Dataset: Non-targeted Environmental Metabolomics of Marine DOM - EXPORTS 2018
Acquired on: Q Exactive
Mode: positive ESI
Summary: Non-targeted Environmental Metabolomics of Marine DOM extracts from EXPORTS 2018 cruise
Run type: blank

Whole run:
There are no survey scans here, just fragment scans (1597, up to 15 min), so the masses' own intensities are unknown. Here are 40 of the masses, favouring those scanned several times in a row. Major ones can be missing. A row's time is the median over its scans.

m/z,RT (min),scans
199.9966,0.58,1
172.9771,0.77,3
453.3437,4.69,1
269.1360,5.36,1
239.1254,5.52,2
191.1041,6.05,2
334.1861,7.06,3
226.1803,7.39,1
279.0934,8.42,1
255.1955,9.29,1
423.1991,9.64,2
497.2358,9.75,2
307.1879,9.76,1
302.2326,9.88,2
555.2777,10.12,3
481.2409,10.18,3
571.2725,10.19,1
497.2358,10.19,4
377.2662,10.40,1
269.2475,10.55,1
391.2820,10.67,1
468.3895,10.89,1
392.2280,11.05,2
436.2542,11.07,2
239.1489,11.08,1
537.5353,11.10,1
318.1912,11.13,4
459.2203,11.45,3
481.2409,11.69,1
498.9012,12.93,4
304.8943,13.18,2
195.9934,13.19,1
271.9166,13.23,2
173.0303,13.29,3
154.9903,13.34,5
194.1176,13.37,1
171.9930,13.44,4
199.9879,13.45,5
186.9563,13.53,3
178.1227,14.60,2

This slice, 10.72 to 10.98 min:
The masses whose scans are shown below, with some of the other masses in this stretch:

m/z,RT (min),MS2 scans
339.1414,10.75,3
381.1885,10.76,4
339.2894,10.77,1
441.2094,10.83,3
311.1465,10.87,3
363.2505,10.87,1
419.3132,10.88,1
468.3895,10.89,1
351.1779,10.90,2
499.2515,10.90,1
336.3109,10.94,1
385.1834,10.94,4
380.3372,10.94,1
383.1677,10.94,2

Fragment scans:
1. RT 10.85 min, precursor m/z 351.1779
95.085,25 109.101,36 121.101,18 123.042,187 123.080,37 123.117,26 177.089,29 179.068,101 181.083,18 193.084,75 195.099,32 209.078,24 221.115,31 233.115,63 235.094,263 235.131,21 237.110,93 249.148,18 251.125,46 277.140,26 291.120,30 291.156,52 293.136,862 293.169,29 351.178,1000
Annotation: Likely formula C17H28O6 ([M+Na]+, ion C17H28NaO6+). (p = 0.88)

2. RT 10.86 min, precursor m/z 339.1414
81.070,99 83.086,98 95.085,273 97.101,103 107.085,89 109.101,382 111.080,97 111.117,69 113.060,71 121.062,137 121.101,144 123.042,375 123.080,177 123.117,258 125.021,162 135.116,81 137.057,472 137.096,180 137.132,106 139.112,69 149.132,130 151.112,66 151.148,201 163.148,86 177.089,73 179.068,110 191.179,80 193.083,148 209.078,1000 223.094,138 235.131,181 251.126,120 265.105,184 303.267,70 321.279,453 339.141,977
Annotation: Likely formula C15H24O7 ([M+Na]+, ion C15H24NaO7+). (p = 0.82)

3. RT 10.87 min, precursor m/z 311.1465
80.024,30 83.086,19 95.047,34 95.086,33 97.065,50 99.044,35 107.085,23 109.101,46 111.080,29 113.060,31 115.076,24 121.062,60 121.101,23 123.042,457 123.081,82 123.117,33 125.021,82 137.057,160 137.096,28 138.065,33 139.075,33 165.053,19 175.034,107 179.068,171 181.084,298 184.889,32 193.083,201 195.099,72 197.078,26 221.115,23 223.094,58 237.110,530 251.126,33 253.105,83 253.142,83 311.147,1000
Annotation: Likely formula C14H24O6 ([M+Na]+, ion C14H24NaO6+). (p = 0.87)

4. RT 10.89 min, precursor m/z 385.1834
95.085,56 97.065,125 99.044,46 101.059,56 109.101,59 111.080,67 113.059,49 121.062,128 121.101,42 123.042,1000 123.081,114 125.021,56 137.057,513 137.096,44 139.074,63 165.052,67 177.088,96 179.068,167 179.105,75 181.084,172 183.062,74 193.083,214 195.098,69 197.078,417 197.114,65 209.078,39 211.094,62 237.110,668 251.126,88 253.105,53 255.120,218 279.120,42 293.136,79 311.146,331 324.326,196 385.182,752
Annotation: Best ion formula, uncertain: C17H30NaO8+. (p = 0.62)

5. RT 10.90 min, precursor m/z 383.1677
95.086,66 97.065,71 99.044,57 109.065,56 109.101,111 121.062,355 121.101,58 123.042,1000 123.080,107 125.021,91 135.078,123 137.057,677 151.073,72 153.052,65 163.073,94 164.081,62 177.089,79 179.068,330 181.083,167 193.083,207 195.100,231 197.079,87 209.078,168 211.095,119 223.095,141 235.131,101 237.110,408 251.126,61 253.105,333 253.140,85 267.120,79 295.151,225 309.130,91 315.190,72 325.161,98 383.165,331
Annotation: Likely formula C17H28O8 ([M+Na]+, ion C17H28NaO8+). (p = 0.84)

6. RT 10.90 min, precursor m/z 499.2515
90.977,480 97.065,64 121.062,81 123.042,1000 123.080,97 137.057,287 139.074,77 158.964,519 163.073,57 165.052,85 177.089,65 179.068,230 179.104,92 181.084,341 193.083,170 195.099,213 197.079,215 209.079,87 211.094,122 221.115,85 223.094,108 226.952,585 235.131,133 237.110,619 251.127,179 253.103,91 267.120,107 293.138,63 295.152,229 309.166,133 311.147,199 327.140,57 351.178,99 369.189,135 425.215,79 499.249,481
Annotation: Best ion formula, uncertain: C23H40NaO10+. (p = 0.75)

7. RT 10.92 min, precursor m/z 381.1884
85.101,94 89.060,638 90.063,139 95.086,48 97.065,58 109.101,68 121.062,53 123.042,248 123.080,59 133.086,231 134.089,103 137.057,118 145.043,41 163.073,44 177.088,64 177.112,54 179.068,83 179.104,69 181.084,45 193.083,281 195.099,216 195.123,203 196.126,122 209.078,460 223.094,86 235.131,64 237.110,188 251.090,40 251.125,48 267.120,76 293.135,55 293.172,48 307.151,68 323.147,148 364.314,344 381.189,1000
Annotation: Likely formula C18H30O7 ([M+Na]+, ion C18H30NaO7+). (p = 0.77)

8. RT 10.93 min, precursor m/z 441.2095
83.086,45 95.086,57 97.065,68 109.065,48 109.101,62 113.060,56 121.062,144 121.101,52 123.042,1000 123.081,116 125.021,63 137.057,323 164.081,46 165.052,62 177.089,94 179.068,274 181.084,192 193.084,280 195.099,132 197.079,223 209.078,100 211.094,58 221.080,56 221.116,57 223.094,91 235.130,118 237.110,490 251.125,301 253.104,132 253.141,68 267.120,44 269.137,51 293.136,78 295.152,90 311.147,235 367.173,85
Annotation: Likely formula C20H34O9 ([M+Na]+, ion C20H34NaO9+). (p = 0.87)

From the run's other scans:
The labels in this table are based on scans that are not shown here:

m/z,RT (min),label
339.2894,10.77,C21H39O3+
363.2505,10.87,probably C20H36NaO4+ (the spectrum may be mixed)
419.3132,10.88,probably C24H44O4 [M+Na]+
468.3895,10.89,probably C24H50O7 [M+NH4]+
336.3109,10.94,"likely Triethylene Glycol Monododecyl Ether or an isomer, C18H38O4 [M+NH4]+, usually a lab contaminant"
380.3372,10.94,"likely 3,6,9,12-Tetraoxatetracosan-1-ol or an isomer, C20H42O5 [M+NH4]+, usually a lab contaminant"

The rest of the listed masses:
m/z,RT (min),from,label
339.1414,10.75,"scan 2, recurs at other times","probably C15H24O7 [M+Na]+ (perhaps background, or a peak's tail)"
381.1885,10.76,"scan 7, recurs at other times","probably C18H30O7 [M+Na]+ (perhaps background, or a peak's tail)"
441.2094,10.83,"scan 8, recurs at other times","probably C20H34O9 [M+Na]+ (perhaps background, or a peak's tail)"
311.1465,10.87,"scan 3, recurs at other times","probably C14H24O6 [M+Na]+ (perhaps background, or a peak's tail)"
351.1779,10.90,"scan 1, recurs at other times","probably C17H28O6 [M+Na]+ (perhaps background, or a peak's tail)"
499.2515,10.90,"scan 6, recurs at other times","tentatively C23H40NaO10+ (perhaps background, or a peak's tail)"
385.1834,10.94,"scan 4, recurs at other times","tentatively C17H30NaO8+ (perhaps background, or a peak's tail)"
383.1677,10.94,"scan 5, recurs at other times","probably C17H28O8 [M+Na]+ (perhaps background, or a peak's tail)"